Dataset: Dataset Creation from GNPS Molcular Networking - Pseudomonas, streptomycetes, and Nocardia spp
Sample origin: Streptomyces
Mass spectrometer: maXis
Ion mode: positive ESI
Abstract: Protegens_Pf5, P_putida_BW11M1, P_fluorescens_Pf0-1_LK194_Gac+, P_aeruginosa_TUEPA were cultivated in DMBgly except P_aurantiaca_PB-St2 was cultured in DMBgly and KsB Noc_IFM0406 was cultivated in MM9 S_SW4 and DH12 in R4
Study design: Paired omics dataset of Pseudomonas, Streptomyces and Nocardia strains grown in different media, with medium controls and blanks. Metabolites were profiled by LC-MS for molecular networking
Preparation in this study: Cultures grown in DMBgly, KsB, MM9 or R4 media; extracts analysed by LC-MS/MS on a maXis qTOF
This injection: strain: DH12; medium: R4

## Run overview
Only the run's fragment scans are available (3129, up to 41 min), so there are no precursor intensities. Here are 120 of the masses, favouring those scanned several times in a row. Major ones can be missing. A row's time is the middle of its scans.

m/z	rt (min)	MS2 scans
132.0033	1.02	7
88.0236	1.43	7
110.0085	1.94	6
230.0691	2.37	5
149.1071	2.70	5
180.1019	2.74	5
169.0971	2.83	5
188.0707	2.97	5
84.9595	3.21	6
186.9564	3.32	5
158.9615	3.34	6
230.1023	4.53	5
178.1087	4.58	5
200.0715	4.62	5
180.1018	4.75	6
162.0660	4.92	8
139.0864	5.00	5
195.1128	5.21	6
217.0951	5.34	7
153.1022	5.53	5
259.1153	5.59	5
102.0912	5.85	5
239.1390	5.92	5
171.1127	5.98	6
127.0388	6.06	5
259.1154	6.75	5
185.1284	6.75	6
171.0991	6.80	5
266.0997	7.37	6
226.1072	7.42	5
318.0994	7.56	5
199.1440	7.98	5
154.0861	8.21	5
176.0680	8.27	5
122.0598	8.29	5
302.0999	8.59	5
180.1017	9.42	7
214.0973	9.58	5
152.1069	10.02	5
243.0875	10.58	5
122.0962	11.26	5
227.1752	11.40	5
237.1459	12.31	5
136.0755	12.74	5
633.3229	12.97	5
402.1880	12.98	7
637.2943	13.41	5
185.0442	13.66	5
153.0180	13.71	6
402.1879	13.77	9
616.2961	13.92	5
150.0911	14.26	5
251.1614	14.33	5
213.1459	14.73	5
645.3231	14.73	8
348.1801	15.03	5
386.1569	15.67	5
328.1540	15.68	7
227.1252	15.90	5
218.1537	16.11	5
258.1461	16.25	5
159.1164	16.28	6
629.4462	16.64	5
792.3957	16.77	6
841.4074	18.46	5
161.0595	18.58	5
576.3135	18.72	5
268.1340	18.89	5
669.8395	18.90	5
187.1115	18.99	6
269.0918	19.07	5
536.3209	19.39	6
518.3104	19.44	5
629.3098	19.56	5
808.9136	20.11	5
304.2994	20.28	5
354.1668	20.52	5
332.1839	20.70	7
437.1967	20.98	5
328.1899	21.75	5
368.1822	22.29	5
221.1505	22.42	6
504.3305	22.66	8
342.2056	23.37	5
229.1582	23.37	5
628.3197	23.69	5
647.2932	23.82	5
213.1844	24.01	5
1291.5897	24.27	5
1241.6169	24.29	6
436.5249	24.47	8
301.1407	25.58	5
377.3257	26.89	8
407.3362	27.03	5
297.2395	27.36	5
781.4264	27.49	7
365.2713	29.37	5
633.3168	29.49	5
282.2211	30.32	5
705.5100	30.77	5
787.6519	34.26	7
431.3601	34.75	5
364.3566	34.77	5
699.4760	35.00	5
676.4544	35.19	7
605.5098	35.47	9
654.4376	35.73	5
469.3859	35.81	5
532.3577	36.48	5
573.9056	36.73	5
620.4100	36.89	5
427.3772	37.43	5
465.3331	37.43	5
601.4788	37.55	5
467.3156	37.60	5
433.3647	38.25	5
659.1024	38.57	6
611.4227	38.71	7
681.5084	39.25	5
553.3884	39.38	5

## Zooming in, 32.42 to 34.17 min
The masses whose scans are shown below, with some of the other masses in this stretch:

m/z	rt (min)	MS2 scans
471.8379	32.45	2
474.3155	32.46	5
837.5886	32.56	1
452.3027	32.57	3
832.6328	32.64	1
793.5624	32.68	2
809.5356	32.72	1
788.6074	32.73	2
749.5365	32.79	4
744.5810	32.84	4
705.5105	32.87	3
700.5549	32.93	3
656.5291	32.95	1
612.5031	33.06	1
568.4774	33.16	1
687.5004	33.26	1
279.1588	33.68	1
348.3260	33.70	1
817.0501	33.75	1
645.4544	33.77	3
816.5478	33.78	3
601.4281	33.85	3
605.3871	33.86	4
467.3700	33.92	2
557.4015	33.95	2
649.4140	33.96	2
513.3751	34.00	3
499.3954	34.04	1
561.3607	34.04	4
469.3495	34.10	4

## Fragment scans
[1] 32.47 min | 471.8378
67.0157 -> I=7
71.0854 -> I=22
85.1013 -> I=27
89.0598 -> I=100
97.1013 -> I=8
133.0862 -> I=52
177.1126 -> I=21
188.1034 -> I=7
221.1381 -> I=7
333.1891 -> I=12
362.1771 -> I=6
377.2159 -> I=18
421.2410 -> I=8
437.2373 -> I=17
Small ions: 133.0862 C6H13O3+, 97.1013 C7H13+, 89.0598 C4H9O2+, 85.1013 C6H13+, 71.0854 C5H11+. No formula scored well. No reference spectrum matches.

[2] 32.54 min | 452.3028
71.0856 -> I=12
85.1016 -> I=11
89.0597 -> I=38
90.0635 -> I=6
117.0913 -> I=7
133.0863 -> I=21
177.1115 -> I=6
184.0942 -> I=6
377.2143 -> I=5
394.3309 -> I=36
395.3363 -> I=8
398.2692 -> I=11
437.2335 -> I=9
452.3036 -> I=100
Small ions: 133.0863 C6H13O3+, 117.0913 C6H13O2+, 89.0597 C4H9O2+, 85.1016 C6H13+, 71.0856 C5H11+. No formula scored well. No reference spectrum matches.

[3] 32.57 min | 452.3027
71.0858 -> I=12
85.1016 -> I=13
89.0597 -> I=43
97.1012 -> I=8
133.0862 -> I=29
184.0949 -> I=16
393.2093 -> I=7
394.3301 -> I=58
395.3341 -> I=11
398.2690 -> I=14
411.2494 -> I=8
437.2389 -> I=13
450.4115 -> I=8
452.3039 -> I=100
Small ions: 133.0862 C6H13O3+, 97.1012 C7H13+, 89.0597 C4H9O2+, 85.1016 C6H13+, 71.0858 C5H11+. No formula scored well. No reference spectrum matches.

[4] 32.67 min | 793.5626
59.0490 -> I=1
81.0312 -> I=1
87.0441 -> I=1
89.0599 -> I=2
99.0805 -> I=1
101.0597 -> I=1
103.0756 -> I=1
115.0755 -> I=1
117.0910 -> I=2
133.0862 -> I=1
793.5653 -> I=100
Tentatively CCCCCCCCCCCCCCCCOCCOCCOCCOCCOCCOCCOCCOCCOCCOCCOCCOCCO or a related isomer (C40H82O13, [M+Na]+). Another ion of the same compound would help confirm this. Estimated probability 0.51.
Peaks:
  59.0490 = C3H7O+
  81.0312 = C3H6NaO+
  87.0441 = C4H7O2+
  89.0599 = C4H9O2+
  99.0805 = C6H11O+
  101.0597 = C5H9O2+
  103.0756 = C5H11O2+
  115.0755 = C6H11O2+
  117.0910 = C6H13O2+
  133.0862 = C6H13O3+
  793.5653 = precursor

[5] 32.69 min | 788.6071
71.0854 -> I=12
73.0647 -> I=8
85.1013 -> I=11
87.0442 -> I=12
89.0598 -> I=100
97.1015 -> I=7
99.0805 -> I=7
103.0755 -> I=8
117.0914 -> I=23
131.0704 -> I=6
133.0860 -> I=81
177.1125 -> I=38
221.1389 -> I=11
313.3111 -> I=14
Appears at about the same time as scan 4, and the two masses fit one molecule, C40H82O13, as [M+Na]+ there and [M+NH4]+ here. Tentatively CCCCCCCCCCCCCCCCOCCOCCOCCOCCOCCOCCOCCOCCOCCOCCOCCOCCO or a related isomer (C40H82O13, [M+NH4]+). Estimated probability 0.52.
Possible structures for C40H82O13 [M+NH4]+ (probability):
  CCCCCCCCCCCCCCCCOCCOCCOCCOCCOCCOCCOCCOCCOCCOCCOCCOCCO: 38%
  CCCCCCCCC(CCCCCC)COCCOCCOCCOCCOCCOCCOCCOCCOCCOCCOCCOCCO: 5%
  CCCCCCCCCCCCC(CC)COCCOCCOCCOCCOCCOCCOCCOCCOCCOCCOCCOCCO: 4%
  not listed: 53%
Peaks:
  71.0854 = C5H11+
  73.0647 = C4H9O+
  85.1013 = C6H13+
  87.0442 = C4H7O2+
  89.0598 = C4H9O2+
  97.1015 = C7H13+
  99.0805 = C6H11O+
  103.0755 = C5H11O2+
  117.0914 = C6H13O2+
  131.0704 = C6H11O3+
  133.0860 = C6H13O3+
  177.1125 = C8H17O4+
  221.1389 = C10H21O5+
  313.3111 = C20H41O2+

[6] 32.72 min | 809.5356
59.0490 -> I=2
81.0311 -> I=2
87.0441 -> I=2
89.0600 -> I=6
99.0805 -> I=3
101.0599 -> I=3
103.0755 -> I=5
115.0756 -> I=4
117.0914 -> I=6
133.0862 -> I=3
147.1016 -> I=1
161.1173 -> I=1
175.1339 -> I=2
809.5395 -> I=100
Appears at about the same time as scan 4, and together they fit one molecule, C40H82O13, as [M+Na]+ there and [M+K]+ here. The ion is then C40H82KO13+.
Peaks:
  59.0490 = C3H7O+
  87.0441 = C4H7O2+
  89.0600 = C4H9O2+
  99.0805 = C6H11O+
  101.0599 = C5H9O2+
  103.0755 = C5H11O2+
  115.0756 = C6H11O2+
  117.0914 = C6H13O2+
  133.0862 = C6H13O3+
  147.1016 = C7H15O3+
  161.1173 = C8H17O3+
  175.1339 = C9H19O3+
  809.5395 = precursor

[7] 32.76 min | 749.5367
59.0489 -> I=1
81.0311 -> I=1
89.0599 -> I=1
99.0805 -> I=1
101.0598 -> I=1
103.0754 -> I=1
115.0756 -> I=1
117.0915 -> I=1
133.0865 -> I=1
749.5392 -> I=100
Tentatively CCCCCCCCCCCCCCCCOCCOCCOCCOCCOCCOCCOCCOCCOCCOCCOCCO or a related isomer (C38H78O12, [M+Na]+). Another ion of the same compound would help confirm this. Estimated probability 0.51.
Peaks:
  59.0489 = C3H7O+
  81.0311 = C3H6NaO+
  89.0599 = C4H9O2+
  99.0805 = C6H11O+
  101.0598 = C5H9O2+
  103.0754 = C5H11O2+
  115.0756 = C6H11O2+
  117.0915 = C6H13O2+
  133.0865 = C6H13O3+
  749.5392 = precursor

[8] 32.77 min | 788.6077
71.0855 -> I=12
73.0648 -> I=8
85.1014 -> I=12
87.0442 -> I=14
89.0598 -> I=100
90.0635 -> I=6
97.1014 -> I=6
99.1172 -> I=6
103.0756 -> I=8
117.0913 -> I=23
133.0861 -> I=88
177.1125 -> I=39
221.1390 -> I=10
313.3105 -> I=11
Appears at about the same time as scan 4, and together they fit one molecule, C40H82O13, as [M+Na]+ there and [M+NH4]+ here. Tentatively CCCCCCCCCCCCCCCCOCCOCCOCCOCCOCCOCCOCCOCCOCCOCCOCCOCCO or a related isomer (C40H82O13, [M+NH4]+). Estimated probability 0.52.
Possible structures for C40H82O13 [M+NH4]+ (probability):
  CCCCCCCCCCCCCCCCOCCOCCOCCOCCOCCOCCOCCOCCOCCOCCOCCOCCO: 38%
  CCCCCCCCC(CCCCCC)COCCOCCOCCOCCOCCOCCOCCOCCOCCOCCOCCOCCO: 5%
  CCCCCCCCCCCCC(CC)COCCOCCOCCOCCOCCOCCOCCOCCOCCOCCOCCOCCO: 4%
  not listed: 53%
Peaks:
  71.0855 = C5H11+
  73.0648 = C4H9O+
  85.1014 = C6H13+
  87.0442 = C4H7O2+
  89.0598 = C4H9O2+
  97.1014 = C7H13+
  99.1172 = C7H15+
  103.0756 = C5H11O2+
  117.0913 = C6H13O2+
  133.0861 = C6H13O3+
  177.1125 = C8H17O4+
  221.1390 = C10H21O5+
  313.3105 = C20H41O2+

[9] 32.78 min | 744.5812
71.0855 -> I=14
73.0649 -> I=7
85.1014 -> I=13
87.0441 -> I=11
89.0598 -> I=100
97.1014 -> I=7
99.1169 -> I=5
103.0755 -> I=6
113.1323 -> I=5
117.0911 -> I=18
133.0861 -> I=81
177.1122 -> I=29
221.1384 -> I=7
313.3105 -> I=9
Elutes with scan 7, and together they fit one molecule, C38H78O12, as [M+Na]+ there and [M+NH4]+ here. Tentatively CCCCCCCCCCCCCCCCOCCOCCOCCOCCOCCOCCOCCOCCOCCOCCOCCO or a related isomer (C38H78O12, [M+NH4]+). Estimated probability 0.60.
Peaks:
  71.0855 = C5H11+
  73.0649 = C4H9O+
  85.1014 = C6H13+
  87.0441 = C4H7O2+
  89.0598 = C4H9O2+
  97.1014 = C7H13+
  99.1169 = C7H15+
  103.0755 = C5H11O2+
  113.1323 = C8H17+
  117.0911 = C6H13O2+
  133.0861 = C6H13O3+
  177.1122 = C8H17O4+
  221.1384 = C10H21O5+
  313.3105 = C20H41O2+

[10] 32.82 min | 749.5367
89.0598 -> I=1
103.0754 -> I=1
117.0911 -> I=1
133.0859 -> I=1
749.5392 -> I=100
Tentatively CCCCCCCCCCCCCCCCOCCOCCOCCOCCOCCOCCOCCOCCOCCOCCOCCO or a related isomer (C38H78O12, [M+Na]+). Another ion of the same compound would help confirm this. Estimated probability 0.51.
Peaks:
  89.0598 = C4H9O2+
  103.0754 = C5H11O2+
  117.0911 = C6H13O2+
  133.0859 = C6H13O3+
  749.5392 = precursor

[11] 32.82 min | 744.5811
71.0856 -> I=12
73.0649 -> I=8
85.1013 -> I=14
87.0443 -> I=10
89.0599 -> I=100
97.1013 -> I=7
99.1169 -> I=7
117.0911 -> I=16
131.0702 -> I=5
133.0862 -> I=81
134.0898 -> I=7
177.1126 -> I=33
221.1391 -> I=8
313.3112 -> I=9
Elutes with scan 7, and the two masses fit one molecule, C38H78O12, as [M+Na]+ there and [M+NH4]+ here. Tentatively CCCCCCCCCCCCCCCCOCCOCCOCCOCCOCCOCCOCCOCCOCCOCCOCCO or a related isomer (C38H78O12, [M+NH4]+). Estimated probability 0.60.
Peaks:
  71.0856 = C5H11+
  73.0649 = C4H9O+
  85.1013 = C6H13+
  87.0443 = C4H7O2+
  89.0599 = C4H9O2+
  97.1013 = C7H13+
  99.1169 = C7H15+
  117.0911 = C6H13O2+
  131.0702 = C6H11O3+
  133.0862 = C6H13O3+
  177.1126 = C8H17O4+
  221.1391 = C10H21O5+
  313.3112 = C20H41O2+

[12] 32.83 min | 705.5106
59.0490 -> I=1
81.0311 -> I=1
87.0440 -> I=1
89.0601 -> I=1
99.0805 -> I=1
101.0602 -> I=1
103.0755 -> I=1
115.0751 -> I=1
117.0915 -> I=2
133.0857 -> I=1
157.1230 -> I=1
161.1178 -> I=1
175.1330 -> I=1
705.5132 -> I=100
C36H74NaO11+; most likely C36H74O11 as [M+Na]+. No structure assigned. Estimated probability 0.87. Class: Organooxygen compounds. Another ion of the same compound would help confirm this.
Peaks:
  59.0490 = C3H7O+
  81.0311 = C3H6NaO+
  87.0440 = C4H7O2+
  89.0601 = C4H9O2+
  99.0805 = C6H11O+
  101.0602 = C5H9O2+
  103.0755 = C5H11O2+
  115.0751 = C6H11O2+
  117.0915 = C6H13O2+
  133.0857 = C6H13O3+
  157.1230 = C9H17O2+
  161.1178 = C8H17O3+
  175.1330 = C9H19O3+
  705.5132 = precursor

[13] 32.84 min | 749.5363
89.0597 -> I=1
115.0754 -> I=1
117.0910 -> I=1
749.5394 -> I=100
Tentatively CCCCCCCCCCCCCCCCOCCOCCOCCOCCOCCOCCOCCOCCOCCOCCOCCO or a related isomer (C38H78O12, [M+Na]+). Estimated probability 0.52. Class: Organooxygen compounds. Another ion of the same compound would help confirm this.
Peaks:
  89.0597 = C4H9O2+
  115.0754 = C6H11O2+
  117.0910 = C6H13O2+
  749.5394 = precursor

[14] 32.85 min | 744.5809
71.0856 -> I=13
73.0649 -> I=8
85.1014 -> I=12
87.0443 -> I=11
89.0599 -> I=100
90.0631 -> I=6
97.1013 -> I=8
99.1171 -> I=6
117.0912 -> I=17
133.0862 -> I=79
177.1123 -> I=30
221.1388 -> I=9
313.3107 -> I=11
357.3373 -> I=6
Elutes with scan 7, and the two masses fit one molecule, C38H78O12, as [M+Na]+ there and [M+NH4]+ here. Tentatively CCCCCCCCCCCCCCCCOCCOCCOCCOCCOCCOCCOCCOCCOCCOCCOCCO or a related isomer (C38H78O12, [M+NH4]+). Estimated probability 0.59.
Peaks:
  71.0856 = C5H11+
  73.0649 = C4H9O+
  85.1014 = C6H13+
  87.0443 = C4H7O2+
  89.0599 = C4H9O2+
  97.1013 = C7H13+
  99.1171 = C7H15+
  117.0912 = C6H13O2+
  133.0862 = C6H13O3+
  177.1123 = C8H17O4+
  221.1388 = C10H21O5+
  313.3107 = C20H41O2+
  357.3373 = C22H45O3+

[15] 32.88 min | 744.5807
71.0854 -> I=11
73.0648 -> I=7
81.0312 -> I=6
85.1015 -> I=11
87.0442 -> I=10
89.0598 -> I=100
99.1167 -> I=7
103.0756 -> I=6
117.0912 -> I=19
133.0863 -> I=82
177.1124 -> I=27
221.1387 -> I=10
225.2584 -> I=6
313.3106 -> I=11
Elutes with scan 7, and the two masses fit one molecule, C38H78O12, as [M+Na]+ there and [M+NH4]+ here. Tentatively CCCCCCCCCCCCCCCCOCCOCCOCCOCCOCCOCCOCCOCCOCCOCCOCCO or a related isomer (C38H78O12, [M+NH4]+). Estimated probability 0.59.
Peaks:
  71.0854 = C5H11+
  73.0648 = C4H9O+
  85.1015 = C6H13+
  87.0442 = C4H7O2+
  89.0598 = C4H9O2+
  99.1167 = C7H15+
  103.0756 = C5H11O2+
  117.0912 = C6H13O2+
  133.0863 = C6H13O3+
  177.1124 = C8H17O4+
  221.1387 = C10H21O5+
  225.2584 = C16H33+
  313.3106 = C20H41O2+

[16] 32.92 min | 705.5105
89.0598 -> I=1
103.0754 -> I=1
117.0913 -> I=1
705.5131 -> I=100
C36H74NaO11+; most likely C36H74O11 as [M+Na]+. No structure assigned. Another ion of the same compound would help confirm this. Estimated probability 0.91.
Peaks:
  89.0598 = C4H9O2+
  103.0754 = C5H11O2+
  117.0913 = C6H13O2+
  705.5131 = precursor

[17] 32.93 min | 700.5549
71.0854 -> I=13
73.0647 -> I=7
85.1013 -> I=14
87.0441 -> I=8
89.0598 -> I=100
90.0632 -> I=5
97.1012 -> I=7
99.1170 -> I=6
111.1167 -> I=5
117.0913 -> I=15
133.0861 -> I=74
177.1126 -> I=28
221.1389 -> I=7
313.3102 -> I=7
Comes out with scan 12, and the two masses fit one molecule, C36H74O11, as [M+Na]+ there and [M+NH4]+ here. So this ion is probably C36H78NO11+.
Possible structures for C36H74O11 [M+NH4]+ (probability):
  CCCCCCCCCCCCCCCCOCCOCCOCCOCCOCCOCCOCCOCCOCCOCCO: 50%
  not listed: 50%
Peaks:
  71.0854 = C5H11+
  73.0647 = C4H9O+
  85.1013 = C6H13+
  87.0441 = C4H7O2+
  89.0598 = C4H9O2+
  97.1012 = C7H13+
  99.1170 = C7H15+
  111.1167 = C8H15+
  117.0913 = C6H13O2+
  133.0861 = C6H13O3+
  177.1126 = C8H17O4+
  221.1389 = C10H21O5+
  313.3102 = C20H41O2+

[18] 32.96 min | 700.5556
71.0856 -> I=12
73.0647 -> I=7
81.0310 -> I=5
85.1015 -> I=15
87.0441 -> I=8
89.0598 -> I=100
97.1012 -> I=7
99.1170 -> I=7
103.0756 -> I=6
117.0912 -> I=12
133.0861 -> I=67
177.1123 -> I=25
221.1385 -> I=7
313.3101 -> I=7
Elutes with scan 12, and together they fit one molecule, C36H74O11, as [M+Na]+ there and [M+NH4]+ here. That would make the ion C36H78NO11+.
Possible structures for C36H74O11 [M+NH4]+ (probability):
  CCCCCCCCCCCCCCCCOCCOCCOCCOCCOCCOCCOCCOCCOCCOCCO: 50%
  not listed: 50%
Peaks:
  71.0856 = C5H11+
  73.0647 = C4H9O+
  85.1015 = C6H13+
  87.0441 = C4H7O2+
  89.0598 = C4H9O2+
  97.1012 = C7H13+
  99.1170 = C7H15+
  103.0756 = C5H11O2+
  117.0912 = C6H13O2+
  133.0861 = C6H13O3+
  177.1123 = C8H17O4+
  221.1385 = C10H21O5+
  313.3101 = C20H41O2+

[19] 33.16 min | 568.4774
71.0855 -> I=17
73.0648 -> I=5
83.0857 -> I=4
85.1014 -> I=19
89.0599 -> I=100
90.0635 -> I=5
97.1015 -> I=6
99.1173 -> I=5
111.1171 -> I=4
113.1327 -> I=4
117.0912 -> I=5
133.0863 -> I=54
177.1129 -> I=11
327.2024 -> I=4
Tentatively CCCCCCCCCCCCCCCCOCCOCCOCCOCCOCCOCCOCCO or a related isomer (C30H62O8, [M+NH4]+). Estimated probability 0.68.
Peaks:
  71.0855 = C5H11+
  73.0648 = C4H9O+
  85.1014 = C6H13+
  97.1015 = C7H13+
  99.1173 = C7H15+
  113.1327 = C8H17+
  117.0912 = C6H13O2+
  327.2024 = C14H31O8+

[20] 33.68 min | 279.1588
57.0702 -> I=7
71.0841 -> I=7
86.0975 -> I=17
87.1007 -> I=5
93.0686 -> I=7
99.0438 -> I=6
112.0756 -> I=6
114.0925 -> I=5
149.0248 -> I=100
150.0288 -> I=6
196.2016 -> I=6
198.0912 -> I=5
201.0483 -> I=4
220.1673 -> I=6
Small ions: 112.0756 C6H10NO+, 57.0702 C4H9+. No formula scored well. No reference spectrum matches.

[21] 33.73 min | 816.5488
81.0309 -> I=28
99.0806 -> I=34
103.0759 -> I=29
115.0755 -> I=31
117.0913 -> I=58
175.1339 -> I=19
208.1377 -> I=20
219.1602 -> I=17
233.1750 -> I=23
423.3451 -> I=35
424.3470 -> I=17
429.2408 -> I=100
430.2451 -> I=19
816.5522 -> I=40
Small ions: 117.0913 C6H13O2+, 115.0755 C6H11O2+, 103.0759 C5H11O2+, 99.0806 C6H11O+. No formula scored well. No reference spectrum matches.

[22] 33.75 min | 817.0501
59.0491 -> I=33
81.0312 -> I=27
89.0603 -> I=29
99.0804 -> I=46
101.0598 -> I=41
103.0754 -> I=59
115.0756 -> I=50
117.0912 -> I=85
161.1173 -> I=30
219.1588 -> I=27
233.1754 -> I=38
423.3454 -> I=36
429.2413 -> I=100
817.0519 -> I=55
Small ions: 161.1173 C8H17O3+, 117.0912 C6H13O2+, 115.0756 C6H11O2+, 103.0754 C5H11O2+, 101.0598 C5H9O2+, 99.0804 C6H11O+, 89.0603 C4H9O2+, 59.0491 C3H7O+. No formula scored well. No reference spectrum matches.

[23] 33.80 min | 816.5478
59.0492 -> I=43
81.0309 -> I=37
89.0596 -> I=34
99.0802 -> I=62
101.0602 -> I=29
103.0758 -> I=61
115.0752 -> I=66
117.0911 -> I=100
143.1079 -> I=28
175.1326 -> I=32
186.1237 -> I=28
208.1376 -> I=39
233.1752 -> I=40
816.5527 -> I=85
Small ions: 117.0911 C6H13O2+, 103.0758 C5H11O2+, 101.0602 C5H9O2+, 89.0596 C4H9O2+, 59.0492 C3H7O+. No formula scored well. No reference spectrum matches.

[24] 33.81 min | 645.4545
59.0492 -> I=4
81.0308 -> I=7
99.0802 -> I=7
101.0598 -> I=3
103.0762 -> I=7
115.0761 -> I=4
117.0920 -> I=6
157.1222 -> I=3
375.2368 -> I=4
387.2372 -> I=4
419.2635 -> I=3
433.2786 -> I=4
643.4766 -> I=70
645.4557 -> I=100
Small ions: 115.0761 C6H11O2+, 103.0762 C5H11O2+. No formula scored well. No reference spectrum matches.

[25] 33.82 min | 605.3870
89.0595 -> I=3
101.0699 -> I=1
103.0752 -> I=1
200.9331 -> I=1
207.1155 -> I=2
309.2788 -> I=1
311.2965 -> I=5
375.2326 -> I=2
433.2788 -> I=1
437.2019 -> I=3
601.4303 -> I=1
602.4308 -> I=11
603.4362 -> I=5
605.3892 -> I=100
Small ions: 89.0595 C4H9O2+. No formula scored well. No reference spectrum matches.

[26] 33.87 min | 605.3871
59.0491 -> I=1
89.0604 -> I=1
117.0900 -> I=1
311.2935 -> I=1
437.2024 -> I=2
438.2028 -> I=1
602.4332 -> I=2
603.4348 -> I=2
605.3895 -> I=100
Small ions: 89.0604 C4H9O2+, 59.0491 C3H7O+. No formula scored well. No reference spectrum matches.

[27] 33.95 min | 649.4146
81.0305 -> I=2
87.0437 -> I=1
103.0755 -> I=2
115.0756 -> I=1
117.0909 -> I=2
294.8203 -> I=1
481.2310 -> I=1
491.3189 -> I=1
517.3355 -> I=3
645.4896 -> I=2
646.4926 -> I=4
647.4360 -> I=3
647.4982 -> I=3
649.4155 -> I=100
Small ions: 115.0756 C6H11O2+, 103.0755 C5H11O2+, 87.0437 C4H7O2+. No formula scored well. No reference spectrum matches.

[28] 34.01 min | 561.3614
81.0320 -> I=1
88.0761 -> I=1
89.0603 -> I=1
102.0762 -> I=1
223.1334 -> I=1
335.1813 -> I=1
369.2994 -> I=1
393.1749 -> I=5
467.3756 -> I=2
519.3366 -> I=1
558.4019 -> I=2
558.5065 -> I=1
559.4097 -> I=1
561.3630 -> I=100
Small ions: 89.0603 C4H9O2+, 88.0761 C4H10NO+. No formula scored well. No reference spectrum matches.

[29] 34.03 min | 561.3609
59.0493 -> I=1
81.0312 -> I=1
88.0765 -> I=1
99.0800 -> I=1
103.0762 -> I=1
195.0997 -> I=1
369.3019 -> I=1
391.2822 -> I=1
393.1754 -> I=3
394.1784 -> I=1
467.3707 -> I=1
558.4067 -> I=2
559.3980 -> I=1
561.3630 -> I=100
Small ions: 103.0762 C5H11O2+, 88.0765 C4H10NO+, 59.0493 C3H7O+. No formula scored well. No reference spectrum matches.

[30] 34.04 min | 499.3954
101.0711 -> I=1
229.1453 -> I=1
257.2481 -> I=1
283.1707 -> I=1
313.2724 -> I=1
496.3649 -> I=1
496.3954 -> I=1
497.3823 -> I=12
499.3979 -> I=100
Small ions: 101.0711 C4H9N2O+. Formula candidates: C25H51N6O4+, score 0.10. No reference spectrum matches.

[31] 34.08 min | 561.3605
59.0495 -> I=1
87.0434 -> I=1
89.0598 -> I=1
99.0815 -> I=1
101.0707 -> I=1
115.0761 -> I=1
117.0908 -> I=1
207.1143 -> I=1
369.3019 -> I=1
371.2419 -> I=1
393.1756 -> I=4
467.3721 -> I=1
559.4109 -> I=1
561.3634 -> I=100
Small ions: 115.0761 C6H11O2+, 101.0707 C4H9N2O+, 89.0598 C4H9O2+, 59.0495 C3H7O+. No formula scored well. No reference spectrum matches.

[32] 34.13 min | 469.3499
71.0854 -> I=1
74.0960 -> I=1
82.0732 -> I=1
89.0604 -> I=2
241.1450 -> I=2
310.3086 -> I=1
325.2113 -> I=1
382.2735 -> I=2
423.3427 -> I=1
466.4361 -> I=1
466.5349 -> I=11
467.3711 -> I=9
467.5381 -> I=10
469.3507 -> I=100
Small ions: 89.0604 C4H9O2+, 74.0960 C4H12N+, 71.0854 C5H11+. No formula scored well. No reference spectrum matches.

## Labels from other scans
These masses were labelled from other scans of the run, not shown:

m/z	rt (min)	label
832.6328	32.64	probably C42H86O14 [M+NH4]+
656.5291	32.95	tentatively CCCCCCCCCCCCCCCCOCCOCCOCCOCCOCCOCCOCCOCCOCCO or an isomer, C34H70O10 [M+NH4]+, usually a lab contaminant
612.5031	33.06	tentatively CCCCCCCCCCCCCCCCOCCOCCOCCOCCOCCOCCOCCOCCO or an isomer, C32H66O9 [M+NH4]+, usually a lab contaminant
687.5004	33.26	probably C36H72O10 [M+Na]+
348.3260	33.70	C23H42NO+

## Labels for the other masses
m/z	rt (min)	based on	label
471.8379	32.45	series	probably an ethoxylated polymer, in a series 44.026 Da apart in neutral mass
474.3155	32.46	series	probably an ethoxylated polymer, in a series 44.026 Da apart in neutral mass
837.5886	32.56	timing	probably [M+Na]+ of the molecule that gives 832.6328 (C42H86O14)
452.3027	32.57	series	probably an ethoxylated polymer, in a series 44.026 Da apart in neutral mass
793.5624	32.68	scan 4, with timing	probably [M+Na]+ of the molecule that gives 788.6074 (C40H82O13), usually a lab contaminant
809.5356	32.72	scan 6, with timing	probably [M+K]+ of the molecule that gives 788.6074 (C40H82O13), usually a lab contaminant
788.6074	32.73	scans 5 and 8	tentatively CCCCCCCCCCCCCCCCOCCOCCOCCOCCOCCOCCOCCOCCOCCOCCOCCOCCO or an isomer, C40H82O13 [M+NH4]+, usually a lab contaminant
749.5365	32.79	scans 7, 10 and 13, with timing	probably [M+Na]+ of the molecule that gives 744.5810 (C38H78O12), usually a lab contaminant
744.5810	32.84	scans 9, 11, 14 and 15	tentatively CCCCCCCCCCCCCCCCOCCOCCOCCOCCOCCOCCOCCOCCOCCOCCOCCO or an isomer, C38H78O12 [M+NH4]+, usually a lab contaminant
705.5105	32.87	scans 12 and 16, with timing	probably [M+Na]+ of the molecule that gives 700.5549 (C36H74O11)
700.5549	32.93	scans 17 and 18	probably C36H74O11 [M+NH4]+
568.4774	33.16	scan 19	tentatively CCCCCCCCCCCCCCCCOCCOCCOCCOCCOCCOCCOCCO or an isomer, C30H62O8 [M+NH4]+, usually a lab contaminant
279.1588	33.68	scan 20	no label
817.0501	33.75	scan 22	no label
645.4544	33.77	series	probably an ethoxylated polymer, in a series 44.026 Da apart in neutral mass
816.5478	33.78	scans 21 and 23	no label
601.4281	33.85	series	probably an ethoxylated polymer, in a series 44.026 Da apart in neutral mass
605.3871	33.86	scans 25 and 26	no label
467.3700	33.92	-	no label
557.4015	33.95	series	probably an ethoxylated polymer, in a series 44.026 Da apart in neutral mass
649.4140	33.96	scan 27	no label
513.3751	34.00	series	probably an ethoxylated polymer, in a series 44.026 Da apart in neutral mass
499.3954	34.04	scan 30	no label
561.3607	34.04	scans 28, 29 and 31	no label
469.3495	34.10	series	probably an ethoxylated polymer, in a series 44.026 Da apart in neutral mass

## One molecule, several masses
- At 32.64 min, 2 masses probably come from one molecule, C42H86O14: 832.6328 [M+NH4]+ and 837.5886 [M+Na]+.
- At 32.73 min, 3 masses probably come from one molecule, tentatively CCCCCCCCCCCCCCCCOCCOCCOCCOCCOCCOCCOCCOCCOCCOCCOCCOCCO or an isomer (C40H82O13), usually a lab contaminant: 788.6074 [M+NH4]+, 793.5624 [M+Na]+ and 809.5356 [M+K]+.
- At 32.84 min, 2 masses probably come from one molecule, tentatively CCCCCCCCCCCCCCCCOCCOCCOCCOCCOCCOCCOCCOCCOCCOCCOCCO or an isomer (C38H78O12), usually a lab contaminant: 744.5810 [M+NH4]+ and 749.5365 [M+Na]+.
- At 32.93 min, 2 masses probably come from one molecule, C36H74O11: 700.5549 [M+NH4]+ and 705.5105 [M+Na]+.